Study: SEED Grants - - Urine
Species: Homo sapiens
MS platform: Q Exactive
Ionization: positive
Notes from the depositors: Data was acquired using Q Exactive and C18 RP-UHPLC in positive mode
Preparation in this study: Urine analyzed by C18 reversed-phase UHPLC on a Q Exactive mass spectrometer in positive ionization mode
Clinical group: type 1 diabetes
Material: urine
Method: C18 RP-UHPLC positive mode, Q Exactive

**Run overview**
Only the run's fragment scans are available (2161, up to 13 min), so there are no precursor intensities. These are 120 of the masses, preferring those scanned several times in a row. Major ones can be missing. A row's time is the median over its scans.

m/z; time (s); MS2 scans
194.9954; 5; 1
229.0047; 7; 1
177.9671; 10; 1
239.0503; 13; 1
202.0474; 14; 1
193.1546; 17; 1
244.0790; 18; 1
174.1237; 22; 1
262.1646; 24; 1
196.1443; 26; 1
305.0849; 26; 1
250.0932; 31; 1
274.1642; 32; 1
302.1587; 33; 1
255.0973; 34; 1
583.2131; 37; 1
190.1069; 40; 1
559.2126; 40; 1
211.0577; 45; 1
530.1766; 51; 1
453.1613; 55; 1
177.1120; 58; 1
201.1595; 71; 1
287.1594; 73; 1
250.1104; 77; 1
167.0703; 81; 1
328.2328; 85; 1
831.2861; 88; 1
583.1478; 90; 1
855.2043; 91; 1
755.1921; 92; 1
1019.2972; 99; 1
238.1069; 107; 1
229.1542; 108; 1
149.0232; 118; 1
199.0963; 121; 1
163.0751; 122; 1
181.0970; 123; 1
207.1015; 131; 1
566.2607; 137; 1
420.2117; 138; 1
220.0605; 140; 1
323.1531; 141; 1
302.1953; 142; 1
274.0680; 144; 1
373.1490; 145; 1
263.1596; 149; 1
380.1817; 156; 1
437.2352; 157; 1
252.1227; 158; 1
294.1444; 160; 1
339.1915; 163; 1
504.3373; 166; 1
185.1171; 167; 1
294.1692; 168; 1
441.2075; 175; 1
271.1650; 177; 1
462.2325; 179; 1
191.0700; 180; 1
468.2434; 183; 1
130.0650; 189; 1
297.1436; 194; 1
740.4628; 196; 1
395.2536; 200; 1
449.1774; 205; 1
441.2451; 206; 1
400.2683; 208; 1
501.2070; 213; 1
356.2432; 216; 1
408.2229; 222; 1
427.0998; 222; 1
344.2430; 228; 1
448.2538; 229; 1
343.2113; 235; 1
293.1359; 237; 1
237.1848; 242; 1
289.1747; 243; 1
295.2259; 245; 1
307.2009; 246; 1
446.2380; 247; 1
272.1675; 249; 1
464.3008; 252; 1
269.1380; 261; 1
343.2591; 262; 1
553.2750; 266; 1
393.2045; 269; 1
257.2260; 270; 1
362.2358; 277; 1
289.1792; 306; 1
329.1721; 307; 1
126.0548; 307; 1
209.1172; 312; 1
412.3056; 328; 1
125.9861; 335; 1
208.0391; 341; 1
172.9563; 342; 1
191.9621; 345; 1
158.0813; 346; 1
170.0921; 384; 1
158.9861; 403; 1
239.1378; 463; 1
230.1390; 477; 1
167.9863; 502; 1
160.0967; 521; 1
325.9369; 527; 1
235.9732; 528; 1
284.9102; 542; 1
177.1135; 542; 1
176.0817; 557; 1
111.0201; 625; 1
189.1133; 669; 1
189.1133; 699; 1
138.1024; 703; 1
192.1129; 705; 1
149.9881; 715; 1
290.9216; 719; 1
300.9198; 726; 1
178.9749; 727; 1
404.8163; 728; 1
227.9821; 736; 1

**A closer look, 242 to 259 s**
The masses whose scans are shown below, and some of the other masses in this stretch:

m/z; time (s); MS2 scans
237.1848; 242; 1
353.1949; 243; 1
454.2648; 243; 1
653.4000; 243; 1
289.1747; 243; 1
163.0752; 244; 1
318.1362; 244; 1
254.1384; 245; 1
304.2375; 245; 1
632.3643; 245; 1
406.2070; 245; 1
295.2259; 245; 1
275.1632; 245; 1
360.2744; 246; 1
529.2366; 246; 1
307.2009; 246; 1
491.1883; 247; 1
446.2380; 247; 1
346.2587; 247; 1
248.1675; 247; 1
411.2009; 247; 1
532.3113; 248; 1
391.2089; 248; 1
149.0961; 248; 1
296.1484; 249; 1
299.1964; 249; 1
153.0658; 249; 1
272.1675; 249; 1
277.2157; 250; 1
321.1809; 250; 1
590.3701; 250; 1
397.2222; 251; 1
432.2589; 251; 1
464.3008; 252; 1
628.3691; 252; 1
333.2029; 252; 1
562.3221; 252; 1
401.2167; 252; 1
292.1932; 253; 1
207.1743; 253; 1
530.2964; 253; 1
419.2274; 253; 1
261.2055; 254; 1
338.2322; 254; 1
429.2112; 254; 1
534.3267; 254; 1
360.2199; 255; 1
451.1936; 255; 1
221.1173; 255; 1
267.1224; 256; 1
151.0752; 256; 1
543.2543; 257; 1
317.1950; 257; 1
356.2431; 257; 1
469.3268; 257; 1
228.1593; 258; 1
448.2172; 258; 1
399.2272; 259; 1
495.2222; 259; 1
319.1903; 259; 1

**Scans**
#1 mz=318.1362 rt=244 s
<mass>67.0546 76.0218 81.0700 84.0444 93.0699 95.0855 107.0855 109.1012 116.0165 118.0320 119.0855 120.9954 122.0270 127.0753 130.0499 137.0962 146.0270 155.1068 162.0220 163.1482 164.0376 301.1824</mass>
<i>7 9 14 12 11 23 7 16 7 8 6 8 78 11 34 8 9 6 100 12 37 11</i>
Best ion formula, uncertain: C14H24NO5S+. (p = 0.53).
Peaks:
- m/z 67.0546 C5H7+
- m/z 76.0218 C2H6NS+
- m/z 81.0700 C6H9+
- m/z 84.0444 C4H6NO+
- m/z 93.0699 C7H9+
- m/z 95.0855 C7H11+
- m/z 107.0855 C8H11+
- m/z 109.1012 C8H13+
- m/z 116.0165 C4H6NOS+
- m/z 118.0320 C4H8NOS+
- m/z 119.0855 C9H11+
- m/z 120.9954 C3H5O3S+
- m/z 122.0270 C3H8NO2S+
- m/z 127.0753 C7H11O2+
- m/z 130.0499 C5H8NO3+
- m/z 137.0962 C9H13O+
- m/z 146.0270 C5H8NO2S+
- m/z 155.1068 C9H15O2+
- m/z 162.0220 C5H8NO3S+
- m/z 163.1482 C12H19+
- m/z 164.0376 C5H10NO3S+

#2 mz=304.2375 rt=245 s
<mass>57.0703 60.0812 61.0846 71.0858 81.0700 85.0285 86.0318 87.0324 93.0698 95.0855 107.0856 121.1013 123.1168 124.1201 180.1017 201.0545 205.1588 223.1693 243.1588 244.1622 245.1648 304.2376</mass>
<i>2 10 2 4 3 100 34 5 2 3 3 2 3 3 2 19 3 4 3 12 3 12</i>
Low-mass fragments fit 85.0285 C4H5O2+, 60.0812 C3H10N+. Possible markers: 85.0285 (the acylcarnitine marker). No confident formula. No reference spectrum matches.

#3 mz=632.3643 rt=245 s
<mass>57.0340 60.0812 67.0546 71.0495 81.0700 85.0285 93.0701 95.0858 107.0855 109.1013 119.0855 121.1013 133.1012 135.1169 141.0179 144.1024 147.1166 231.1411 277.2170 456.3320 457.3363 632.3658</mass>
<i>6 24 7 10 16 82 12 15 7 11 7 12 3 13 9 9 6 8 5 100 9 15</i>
Neutral losses: C6H8O6 to 456.3320. Ranked ion formulas (unconfirmed): C31H54NO12+ 0.71. Under C31H54NO12+: fragment formulas: 456.3320 C25H46NO6+, 277.2170 C18H29O2+, 147.1166 C11H15+, 141.0179 C6H5O4+, 135.1169 C10H15+, 121.1013 C9H13+, 119.0855 C9H11+, 109.1013 C8H13+, 107.0855 C8H11+, 95.0858 C7H11+, 93.0701 C7H9+, 85.0285 C4H5O2+, 81.0700 C6H9+, 71.0495 C4H7O+, 67.0546 C5H7+, 57.0340 C3H5O+. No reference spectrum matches.

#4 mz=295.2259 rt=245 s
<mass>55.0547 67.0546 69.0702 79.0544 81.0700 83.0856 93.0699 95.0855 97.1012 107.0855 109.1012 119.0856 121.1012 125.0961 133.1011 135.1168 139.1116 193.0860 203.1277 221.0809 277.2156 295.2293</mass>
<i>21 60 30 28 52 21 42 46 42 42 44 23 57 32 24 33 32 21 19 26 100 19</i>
The ion is C18H31O3+. (p = 1.00).
Peaks:
- m/z 55.0547 C4H7+
- m/z 67.0546 C5H7+
- m/z 69.0702 C5H9+
- m/z 79.0544 C6H7+
- m/z 81.0700 C6H9+
- m/z 83.0856 C6H11+
- m/z 93.0699 C7H9+
- m/z 95.0855 C7H11+
- m/z 97.1012 C7H13+
- m/z 107.0855 C8H11+
- m/z 109.1012 C8H13+
- m/z 119.0856 C9H11+
- m/z 121.1012 C9H13+
- m/z 125.0961 C8H13O+
- m/z 133.1011 C10H13+
- m/z 135.1168 C10H15+
- m/z 139.1116 C9H15O+
- m/z 277.2156 C18H29O2+
- m/z 295.2293 precursor

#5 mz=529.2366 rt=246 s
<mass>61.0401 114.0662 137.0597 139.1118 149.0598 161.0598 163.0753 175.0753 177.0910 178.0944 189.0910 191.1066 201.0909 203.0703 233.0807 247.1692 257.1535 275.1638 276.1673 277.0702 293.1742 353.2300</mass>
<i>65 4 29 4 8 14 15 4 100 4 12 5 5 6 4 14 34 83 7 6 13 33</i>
Ranked ion formulas (unconfirmed): C28H37N2O6S+ 0.35. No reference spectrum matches.

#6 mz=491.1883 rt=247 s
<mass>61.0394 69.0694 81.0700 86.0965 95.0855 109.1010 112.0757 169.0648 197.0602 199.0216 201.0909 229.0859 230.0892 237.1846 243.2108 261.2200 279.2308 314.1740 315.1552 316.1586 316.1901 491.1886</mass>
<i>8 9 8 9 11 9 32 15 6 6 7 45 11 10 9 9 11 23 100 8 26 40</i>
The ion is C23H32NaO10+. This ion alone may not settle the call.

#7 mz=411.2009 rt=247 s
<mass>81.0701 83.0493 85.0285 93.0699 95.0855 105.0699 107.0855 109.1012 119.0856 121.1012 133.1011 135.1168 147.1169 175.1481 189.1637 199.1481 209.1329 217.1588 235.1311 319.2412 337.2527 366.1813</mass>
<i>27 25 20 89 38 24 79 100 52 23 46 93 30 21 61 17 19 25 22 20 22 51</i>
Best ion formula, uncertain: C21H31O8+. (p = 0.81).
Peaks:
- m/z 81.0701 C6H9+
- m/z 83.0493 C5H7O+
- m/z 85.0285 C4H5O2+
- m/z 93.0699 C7H9+
- m/z 95.0855 C7H11+
- m/z 105.0699 C8H9+
- m/z 107.0855 C8H11+
- m/z 109.1012 C8H13+
- m/z 119.0856 C9H11+
- m/z 121.1012 C9H13+
- m/z 133.1011 C10H13+
- m/z 135.1168 C10H15+
- m/z 147.1169 C11H15+
- m/z 175.1481 C13H19+
- m/z 189.1637 C14H21+
- m/z 199.1481 C15H19+
- m/z 209.1329 C16H17+
- m/z 217.1588 C15H21O+

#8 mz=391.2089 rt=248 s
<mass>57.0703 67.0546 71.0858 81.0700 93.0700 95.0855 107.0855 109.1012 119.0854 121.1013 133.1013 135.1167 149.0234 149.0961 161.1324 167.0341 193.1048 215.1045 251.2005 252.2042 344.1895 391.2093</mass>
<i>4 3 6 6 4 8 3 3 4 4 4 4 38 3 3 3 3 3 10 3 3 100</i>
C20H32NaO6+; most likely C20H32O6 as [M+Na]+. No structure assigned. (p = 0.84).
Peaks:
- m/z 57.0703 C4H9+
- m/z 67.0546 C5H7+
- m/z 71.0858 C5H11+
- m/z 81.0700 C6H9+
- m/z 93.0700 C7H9+
- m/z 95.0855 C7H11+
- m/z 107.0855 C8H11+
- m/z 109.1012 C8H13+
- m/z 119.0854 C9H11+
- m/z 121.1013 C9H13+
- m/z 133.1013 C10H13+
- m/z 135.1167 C10H15+
- m/z 149.0234 C8H5O3+
- m/z 149.0961 C10H13O+
- m/z 161.1324 C12H17+
- m/z 167.0341 C8H7O4+
- m/z 215.1045 C12H16NaO2+
- m/z 251.2005 C16H27O2+
- m/z 391.2093 precursor

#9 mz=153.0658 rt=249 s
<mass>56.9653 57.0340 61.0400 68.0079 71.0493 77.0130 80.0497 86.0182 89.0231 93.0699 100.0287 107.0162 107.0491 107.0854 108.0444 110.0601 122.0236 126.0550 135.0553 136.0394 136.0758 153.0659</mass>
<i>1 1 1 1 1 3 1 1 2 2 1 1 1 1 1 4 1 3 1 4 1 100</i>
Likely N1-Methyl-2-pyridone-5-carboxamide, Cn1cc(C(N)=O)ccc1=O (C7H8N2O2, [M+H]+). (p = 0.84).
Ranked candidates for C7H8N2O2 [M+H]+:
- N1-Methyl-2-pyridone-5-carboxamide, Cn1cc(C(N)=O)ccc1=O, p=84%
- something else, p=16%
Peaks:
- m/z 57.0340 C3H5O+
- m/z 71.0493 C4H7O+
- m/z 77.0130 C4HN2+
- m/z 80.0497 C5H6N+
- m/z 108.0444 C6H6NO+
- m/z 110.0601 C6H8NO+
- m/z 122.0236 C6H4NO2+
- m/z 126.0550 C6H8NO2+
- m/z 135.0553 C7H7N2O+
- m/z 136.0394 C7H6NO2+
- m/z 153.0659 precursor

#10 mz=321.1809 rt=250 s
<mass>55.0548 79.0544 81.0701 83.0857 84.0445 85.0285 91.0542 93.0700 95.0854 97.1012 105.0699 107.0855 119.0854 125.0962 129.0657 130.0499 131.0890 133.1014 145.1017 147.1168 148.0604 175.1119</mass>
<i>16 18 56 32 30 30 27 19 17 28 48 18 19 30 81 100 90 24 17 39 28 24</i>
Low-mass fragments fit 148.0604 C5H10NO4+, 147.1168 C11H15+, 145.1017 C11H13+, 133.1014 C10H13+, 130.0499 C5H8NO3+, 129.0657 C5H9N2O2+, 125.0962 C8H13O+, 119.0854 C9H11+, 107.0855 C8H11+, 105.0699 C8H9+, 97.1012 C7H13+, 95.0854 C7H11+, 93.0700 C7H9+, 91.0542 C7H7+, 85.0285 C4H5O2+, 84.0445 C4H6NO+, 83.0857 C6H11+, 81.0701 C6H9+, 79.0544 C6H7+, 55.0548 C4H7+. Possible markers: 91.0542 (benzyl or tropylium), 84.0445 (glutamate or glutamine fragment). No confident formula. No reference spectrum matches.

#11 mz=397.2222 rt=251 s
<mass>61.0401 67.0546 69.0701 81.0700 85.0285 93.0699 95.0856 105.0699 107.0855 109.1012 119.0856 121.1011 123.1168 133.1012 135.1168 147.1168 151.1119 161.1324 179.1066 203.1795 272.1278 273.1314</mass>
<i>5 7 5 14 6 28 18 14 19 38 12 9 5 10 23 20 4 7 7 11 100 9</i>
C21H33O7+; most likely C21H32O7 as [M+H]+. No structure assigned. (p = 0.72).
Peaks:
- m/z 67.0546 C5H7+
- m/z 69.0701 C5H9+
- m/z 81.0700 C6H9+
- m/z 85.0285 C4H5O2+
- m/z 93.0699 C7H9+
- m/z 95.0856 C7H11+
- m/z 105.0699 C8H9+
- m/z 107.0855 C8H11+
- m/z 109.1012 C8H13+
- m/z 119.0856 C9H11+
- m/z 121.1011 C9H13+
- m/z 123.1168 C9H15+
- m/z 133.1012 C10H13+
- m/z 135.1168 C10H15+
- m/z 147.1168 C11H15+
- m/z 151.1119 C10H15O+
- m/z 161.1324 C12H17+
- m/z 179.1066 C11H15O2+
- m/z 203.1795 C15H23+

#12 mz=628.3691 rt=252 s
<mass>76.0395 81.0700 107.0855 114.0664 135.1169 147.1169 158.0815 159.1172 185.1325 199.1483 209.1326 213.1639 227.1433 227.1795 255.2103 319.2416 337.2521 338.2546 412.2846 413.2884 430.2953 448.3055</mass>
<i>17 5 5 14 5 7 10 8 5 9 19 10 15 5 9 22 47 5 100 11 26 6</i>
C32H54NO11+; most likely C32H53NO11 as [M+H]+. No structure assigned. (p = 0.96). Likely class: Steroids and steroid derivatives.
Ranked candidates for C32H53NO11 [M+H]+:
- CC(CCC(=O)NCC(=O)O)C1CCC2C3C(O)CC4CC(OC5OC(CO)C(O)C(O)C5O)CCC4(C)C3CC(O)C12C (in silico), p=8%
- CC(CCC(=O)NCC(=O)O)C1CCC2C3C(O)CC4CC(O)CCC4(C)C3CC(OC3OC(CO)C(O)C(O)C3O)C12C (in silico), p=3%
- something else, p=89%
Peaks:
- m/z 76.0395 C2H6NO2+
- m/z 81.0700 C6H9+
- m/z 107.0855 C8H11+
- m/z 135.1169 C10H15+
- m/z 147.1169 C11H15+
- m/z 158.0815 C7H12NO3+
- m/z 159.1172 C12H15+
- m/z 185.1325 C14H17+
- m/z 199.1483 C15H19+
- m/z 209.1326 C16H17+
- m/z 213.1639 C16H21+
- m/z 227.1433 C16H19O+
- m/z 227.1795 C17H23+
- m/z 255.2103 C19H27+
- m/z 319.2416 C24H31+
- m/z 337.2521 C24H33O+
- m/z 430.2953 C26H40NO4+
- m/z 448.3055 C26H42NO5+

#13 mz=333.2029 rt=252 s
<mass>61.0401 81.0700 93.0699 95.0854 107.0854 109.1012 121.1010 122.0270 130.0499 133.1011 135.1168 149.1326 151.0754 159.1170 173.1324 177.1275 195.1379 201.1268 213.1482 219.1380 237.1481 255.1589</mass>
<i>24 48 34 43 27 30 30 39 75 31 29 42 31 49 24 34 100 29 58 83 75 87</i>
Best ion formula, uncertain: C18H30NaO4+. This ion alone may not settle the call. (p = 0.50).
Peaks:
- m/z 81.0700 C6H9+
- m/z 93.0699 C7H9+
- m/z 95.0854 C7H11+
- m/z 107.0854 C8H11+
- m/z 109.1012 C8H13+
- m/z 121.1010 C9H13+
- m/z 133.1011 C10H13+
- m/z 135.1168 C10H15+
- m/z 149.1326 C11H17+
- m/z 151.0754 C9H11O2+
- m/z 159.1170 C12H15+
- m/z 173.1324 C13H17+
- m/z 177.1275 C12H17O+
- m/z 195.1379 C12H19O2+
- m/z 213.1482 C12H21O3+
- m/z 219.1380 C14H19O2+
- m/z 237.1481 C14H21O3+
- m/z 255.1589 C14H23O4+

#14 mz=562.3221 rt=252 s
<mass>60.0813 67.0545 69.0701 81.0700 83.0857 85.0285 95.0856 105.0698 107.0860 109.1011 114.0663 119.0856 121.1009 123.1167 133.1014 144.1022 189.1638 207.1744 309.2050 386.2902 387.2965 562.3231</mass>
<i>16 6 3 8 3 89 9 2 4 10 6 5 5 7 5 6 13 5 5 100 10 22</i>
C27H48NO11+; most likely C27H47NO11 as [M+H]+. No structure assigned. (p = 0.81).
Peaks:
- m/z 60.0813 C3H10N+
- m/z 67.0545 C5H7+
- m/z 81.0700 C6H9+
- m/z 85.0285 C4H5O2+
- m/z 95.0856 C7H11+
- m/z 107.0860 C8H11+
- m/z 109.1011 C8H13+
- m/z 119.0856 C9H11+
- m/z 121.1009 C9H13+
- m/z 123.1167 C9H15+
- m/z 133.1014 C10H13+
- m/z 144.1022 C7H14NO2+
- m/z 189.1638 C14H21+
- m/z 207.1744 C14H23O+
- m/z 309.2050 C18H29O4+
- m/z 386.2902 C21H40NO5+
- m/z 562.3231 precursor

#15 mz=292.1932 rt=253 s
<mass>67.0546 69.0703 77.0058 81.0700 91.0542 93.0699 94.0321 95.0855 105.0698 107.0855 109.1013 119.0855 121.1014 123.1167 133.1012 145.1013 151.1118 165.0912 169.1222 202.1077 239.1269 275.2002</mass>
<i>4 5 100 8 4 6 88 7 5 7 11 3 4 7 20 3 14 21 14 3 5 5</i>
Low-mass fragments fit 81.0700 C6H9+, 69.0703 C5H9+. Ranked ion formulas (unconfirmed): C14H30NO3S+ 0.40. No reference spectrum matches.

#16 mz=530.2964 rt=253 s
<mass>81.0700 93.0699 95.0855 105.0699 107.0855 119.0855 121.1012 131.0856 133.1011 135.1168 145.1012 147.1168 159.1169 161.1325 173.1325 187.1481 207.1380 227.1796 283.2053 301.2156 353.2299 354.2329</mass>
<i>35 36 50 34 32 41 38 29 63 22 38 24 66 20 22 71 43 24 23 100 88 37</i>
Best ion formula, uncertain: C26H44NO10+. (p = 0.59).
Peaks:
- m/z 81.0700 C6H9+
- m/z 93.0699 C7H9+
- m/z 95.0855 C7H11+
- m/z 105.0699 C8H9+
- m/z 107.0855 C8H11+
- m/z 119.0855 C9H11+
- m/z 121.1012 C9H13+
- m/z 131.0856 C10H11+
- m/z 133.1011 C10H13+
- m/z 135.1168 C10H15+
- m/z 145.1012 C11H13+
- m/z 147.1168 C11H15+
- m/z 159.1169 C12H15+
- m/z 161.1325 C12H17+
- m/z 173.1325 C13H17+
- m/z 187.1481 C14H19+
- m/z 207.1380 C13H19O2+
- m/z 227.1796 C17H23+
- m/z 283.2053 C20H27O+
- m/z 301.2156 C20H29O2+

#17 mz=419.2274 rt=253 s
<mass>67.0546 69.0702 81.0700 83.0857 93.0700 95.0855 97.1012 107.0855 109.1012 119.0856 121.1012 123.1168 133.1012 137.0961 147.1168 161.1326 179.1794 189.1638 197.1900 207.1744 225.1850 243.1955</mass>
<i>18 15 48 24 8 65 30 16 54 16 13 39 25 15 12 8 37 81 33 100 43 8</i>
C20H35O9+; most likely C20H34O9 as [M+H]+. No structure assigned. (p = 0.86).
Peaks:
- m/z 67.0546 C5H7+
- m/z 69.0702 C5H9+
- m/z 81.0700 C6H9+
- m/z 83.0857 C6H11+
- m/z 93.0700 C7H9+
- m/z 95.0855 C7H11+
- m/z 97.1012 C7H13+
- m/z 107.0855 C8H11+
- m/z 109.1012 C8H13+
- m/z 119.0856 C9H11+
- m/z 121.1012 C9H13+
- m/z 123.1168 C9H15+
- m/z 133.1012 C10H13+
- m/z 137.0961 C9H13O+
- m/z 147.1168 C11H15+
- m/z 161.1326 C12H17+
- m/z 179.1794 C13H23+
- m/z 189.1638 C14H21+
- m/z 197.1900 C13H25O+
- m/z 207.1744 C14H23O+
- m/z 225.1850 C14H25O2+
- m/z 243.1955 C14H27O3+

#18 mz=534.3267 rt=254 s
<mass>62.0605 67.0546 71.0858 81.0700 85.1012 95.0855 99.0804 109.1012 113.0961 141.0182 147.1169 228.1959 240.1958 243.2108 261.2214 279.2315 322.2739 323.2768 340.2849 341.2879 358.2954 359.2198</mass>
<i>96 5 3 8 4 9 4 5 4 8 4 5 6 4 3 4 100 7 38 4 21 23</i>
C26H48NO10+; most likely C26H47NO10 as [M+H]+. No structure assigned. (p = 0.79).
Peaks:
- m/z 62.0605 C2H8NO+
- m/z 67.0546 C5H7+
- m/z 81.0700 C6H9+
- m/z 85.1012 C6H13+
- m/z 95.0855 C7H11+
- m/z 109.1012 C8H13+
- m/z 113.0961 C7H13O+
- m/z 141.0182 C6H5O4+
- m/z 228.1959 C13H26NO2+
- m/z 240.1958 C14H26NO2+
- m/z 279.2315 C18H31O2+
- m/z 322.2739 C20H36NO2+
- m/z 340.2849 C20H38NO3+
- m/z 358.2954 C20H40NO4+

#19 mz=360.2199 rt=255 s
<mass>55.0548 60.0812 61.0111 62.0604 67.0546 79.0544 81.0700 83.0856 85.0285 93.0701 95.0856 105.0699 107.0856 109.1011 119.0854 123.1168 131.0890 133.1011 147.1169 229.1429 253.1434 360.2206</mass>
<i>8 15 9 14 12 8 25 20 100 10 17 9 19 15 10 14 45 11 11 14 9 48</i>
Ranked ion formulas (unconfirmed): C18H34NO4S+ 0.84. If right, neutral C18H33NO4S, [M+H]+. Under C18H34NO4S+: fragments: 253.1434 C14H21O4+, 229.1429 C12H21O4+, 147.1169 C11H15+, 133.1011 C10H13+, 131.0890 C7H15S+, 123.1168 C9H15+, 119.0854 C9H11+, 109.1011 C8H13+, 107.0856 C8H11+, 105.0699 C8H9+, 95.0856 C7H11+, 93.0701 C7H9+, 85.0285 C4H5O2+, 83.0856 C6H11+, 81.0700 C6H9+, 79.0544 C6H7+, 67.0546 C5H7+, 62.0604 C2H8NO+, 61.0111 C2H5S+, 60.0812 C3H10N+, 55.0548 C4H7+. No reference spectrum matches.

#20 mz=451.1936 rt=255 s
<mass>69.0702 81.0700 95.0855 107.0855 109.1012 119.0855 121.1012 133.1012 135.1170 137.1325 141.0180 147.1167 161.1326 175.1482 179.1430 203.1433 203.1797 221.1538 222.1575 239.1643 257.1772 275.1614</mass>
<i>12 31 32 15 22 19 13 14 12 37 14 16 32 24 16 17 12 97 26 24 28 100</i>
Best ion formula, uncertain: C21H32NaO9+. (p = 0.63).
Peaks:
- m/z 69.0702 C5H9+
- m/z 81.0700 C6H9+
- m/z 95.0855 C7H11+
- m/z 107.0855 C8H11+
- m/z 109.1012 C8H13+
- m/z 119.0855 C9H11+
- m/z 121.1012 C9H13+
- m/z 133.1012 C10H13+
- m/z 135.1170 C10H15+
- m/z 137.1325 C10H17+
- m/z 141.0180 C6H5O4+
- m/z 147.1167 C11H15+
- m/z 161.1326 C12H17+
- m/z 175.1482 C13H19+
- m/z 179.1430 C12H19O+
- m/z 203.1433 C14H19O+
- m/z 203.1797 C15H23+
- m/z 221.1538 C14H21O2+
- m/z 239.1643 C14H23O3+
- m/z 275.1614 C15H24NaO3+

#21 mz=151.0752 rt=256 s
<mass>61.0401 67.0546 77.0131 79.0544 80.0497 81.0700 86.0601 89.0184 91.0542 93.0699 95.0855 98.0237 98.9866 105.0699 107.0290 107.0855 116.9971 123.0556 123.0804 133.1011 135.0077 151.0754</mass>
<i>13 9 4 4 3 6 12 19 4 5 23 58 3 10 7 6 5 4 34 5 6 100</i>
The ion is C9H11O2+. Possibly formed in the source.

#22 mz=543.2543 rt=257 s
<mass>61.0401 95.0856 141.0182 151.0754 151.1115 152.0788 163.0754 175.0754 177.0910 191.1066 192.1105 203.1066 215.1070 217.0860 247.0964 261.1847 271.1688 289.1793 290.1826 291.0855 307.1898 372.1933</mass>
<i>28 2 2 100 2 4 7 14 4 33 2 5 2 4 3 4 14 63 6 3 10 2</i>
Ranked ion formulas (unconfirmed): C25H39N2O11+ 0.54. Under C25H39N2O11+: fragments: 307.1898 C18H27O4+, 289.1793 C18H25O3+, 271.1688 C18H23O2+, 203.1066 C13H15O2+, 191.1066 C12H15O2+, 177.0910 C11H13O2+, 175.0754 C11H11O2+, 163.0754 C10H11O2+, 151.0754 C9H11O2+. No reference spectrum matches.

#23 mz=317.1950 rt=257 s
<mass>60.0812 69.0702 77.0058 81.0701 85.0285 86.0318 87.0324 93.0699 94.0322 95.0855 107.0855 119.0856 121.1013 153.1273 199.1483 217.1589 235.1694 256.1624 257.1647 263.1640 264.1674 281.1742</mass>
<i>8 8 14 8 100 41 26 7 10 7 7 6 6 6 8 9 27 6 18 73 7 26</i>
Neutral losses: 2 H2O to 281.1742, 3 H2O to 263.1640. Low-mass fragments fit 153.1273 C10H17O+, 121.1013 C9H13+, 119.0856 C9H11+, 107.0855 C8H11+, 95.0855 C7H11+, 93.0699 C7H9+, 85.0285 C4H5O2+, 81.0701 C6H9+, 69.0702 C5H9+, 60.0812 C3H10N+. Possible markers: 85.0285 (the acylcarnitine marker). No confident formula. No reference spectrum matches.

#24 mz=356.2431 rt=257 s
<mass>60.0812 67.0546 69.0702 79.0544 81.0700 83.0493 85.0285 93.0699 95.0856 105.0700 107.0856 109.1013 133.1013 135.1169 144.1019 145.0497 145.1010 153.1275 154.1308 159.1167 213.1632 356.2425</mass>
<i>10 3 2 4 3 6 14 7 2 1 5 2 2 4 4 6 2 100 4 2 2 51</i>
Best ion formula, uncertain: C19H34NO5+. (p = 0.82).
Peaks:
- m/z 60.0812 C3H10N+
- m/z 79.0544 C6H7+
- m/z 83.0493 C5H7O+
- m/z 85.0285 C4H5O2+
- m/z 93.0699 C7H9+
- m/z 107.0856 C8H11+
- m/z 145.0497 C6H9O4+
- m/z 153.1275 C10H17O+
- m/z 356.2425 precursor

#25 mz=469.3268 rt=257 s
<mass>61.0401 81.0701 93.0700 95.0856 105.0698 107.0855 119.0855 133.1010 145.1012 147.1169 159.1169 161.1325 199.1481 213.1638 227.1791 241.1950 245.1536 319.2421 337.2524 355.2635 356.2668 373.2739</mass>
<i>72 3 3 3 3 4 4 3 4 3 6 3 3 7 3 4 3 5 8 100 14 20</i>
C25H45N2O6+; most likely C25H41NO6 as [M+NH4]+. No structure assigned. (p = 0.84).
Ranked candidates for C25H41NO6 [M+NH4]+:
- CC(CCC(=O)O)C1CCC2C3C(O)CC4CC(OC(N)=O)CCC4(C)C3CC(O)C12C (in silico), p=22%
- something else, p=78%
Peaks:
- m/z 107.0855 C8H11+
- m/z 145.1012 C11H13+
- m/z 159.1169 C12H15+
- m/z 213.1638 C16H21+
- m/z 241.1950 C18H25+
- m/z 319.2421 C24H31+
- m/z 337.2524 C24H33O+
- m/z 355.2635 C24H35O2+
- m/z 373.2739 C24H37O3+

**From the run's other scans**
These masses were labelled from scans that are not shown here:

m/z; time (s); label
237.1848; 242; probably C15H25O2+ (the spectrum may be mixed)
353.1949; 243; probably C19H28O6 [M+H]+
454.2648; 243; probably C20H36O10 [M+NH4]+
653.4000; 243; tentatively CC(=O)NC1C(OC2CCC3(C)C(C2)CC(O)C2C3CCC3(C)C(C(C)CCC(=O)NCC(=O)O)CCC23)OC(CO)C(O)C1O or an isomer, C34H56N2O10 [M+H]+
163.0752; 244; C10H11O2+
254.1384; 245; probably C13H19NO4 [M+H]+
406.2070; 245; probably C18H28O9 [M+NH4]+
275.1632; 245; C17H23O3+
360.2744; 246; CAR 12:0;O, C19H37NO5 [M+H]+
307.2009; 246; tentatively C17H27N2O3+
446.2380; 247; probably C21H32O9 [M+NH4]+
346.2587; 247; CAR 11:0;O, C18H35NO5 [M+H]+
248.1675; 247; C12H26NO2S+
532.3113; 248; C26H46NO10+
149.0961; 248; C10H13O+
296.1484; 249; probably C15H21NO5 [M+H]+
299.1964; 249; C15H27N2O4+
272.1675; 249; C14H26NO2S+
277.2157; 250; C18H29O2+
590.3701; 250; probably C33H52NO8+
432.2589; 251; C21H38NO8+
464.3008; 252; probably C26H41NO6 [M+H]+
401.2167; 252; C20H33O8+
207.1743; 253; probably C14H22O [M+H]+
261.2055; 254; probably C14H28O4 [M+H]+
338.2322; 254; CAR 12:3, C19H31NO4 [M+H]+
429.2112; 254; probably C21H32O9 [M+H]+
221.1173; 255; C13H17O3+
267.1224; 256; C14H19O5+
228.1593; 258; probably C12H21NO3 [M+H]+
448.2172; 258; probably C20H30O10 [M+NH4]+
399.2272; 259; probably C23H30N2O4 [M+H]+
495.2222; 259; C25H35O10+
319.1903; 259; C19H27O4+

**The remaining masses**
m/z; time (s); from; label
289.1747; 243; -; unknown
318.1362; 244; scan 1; tentatively C14H24NO5S+
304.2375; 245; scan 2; unknown
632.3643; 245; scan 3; unknown
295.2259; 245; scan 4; C18H31O3+
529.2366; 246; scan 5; unknown
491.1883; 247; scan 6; probably C23H32NaO10+
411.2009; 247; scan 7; tentatively C21H31O8+
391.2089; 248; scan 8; probably C20H32O6 [M+Na]+
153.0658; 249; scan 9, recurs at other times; likely N1-Methyl-2-pyridone-5-carboxamide, C7H8N2O2 [M+H]+ (perhaps background, or a peak's tail)
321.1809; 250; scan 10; unknown
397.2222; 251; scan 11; probably C21H32O7 [M+H]+
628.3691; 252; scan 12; probably C32H53NO11 [M+H]+
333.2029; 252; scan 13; tentatively C18H30NaO4+
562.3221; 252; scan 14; probably C27H47NO11 [M+H]+
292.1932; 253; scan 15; unknown
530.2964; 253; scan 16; tentatively C26H44NO10+
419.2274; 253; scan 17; probably C20H34O9 [M+H]+
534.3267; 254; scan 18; probably C26H47NO10 [M+H]+
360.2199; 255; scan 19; unknown
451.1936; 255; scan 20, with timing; probably [M+Na]+ of the molecule that gives 429.2112 (C21H32O9)
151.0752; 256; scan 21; probably C9H11O2+
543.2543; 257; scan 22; unknown
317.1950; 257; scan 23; unknown
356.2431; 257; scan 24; tentatively C19H34NO5+
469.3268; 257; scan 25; probably C25H41NO6 [M+NH4]+

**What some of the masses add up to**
- At 254 s, 2 masses probably come from one molecule, C21H32O9: 429.2112 [M+H]+ and 451.1936 [M+Na]+.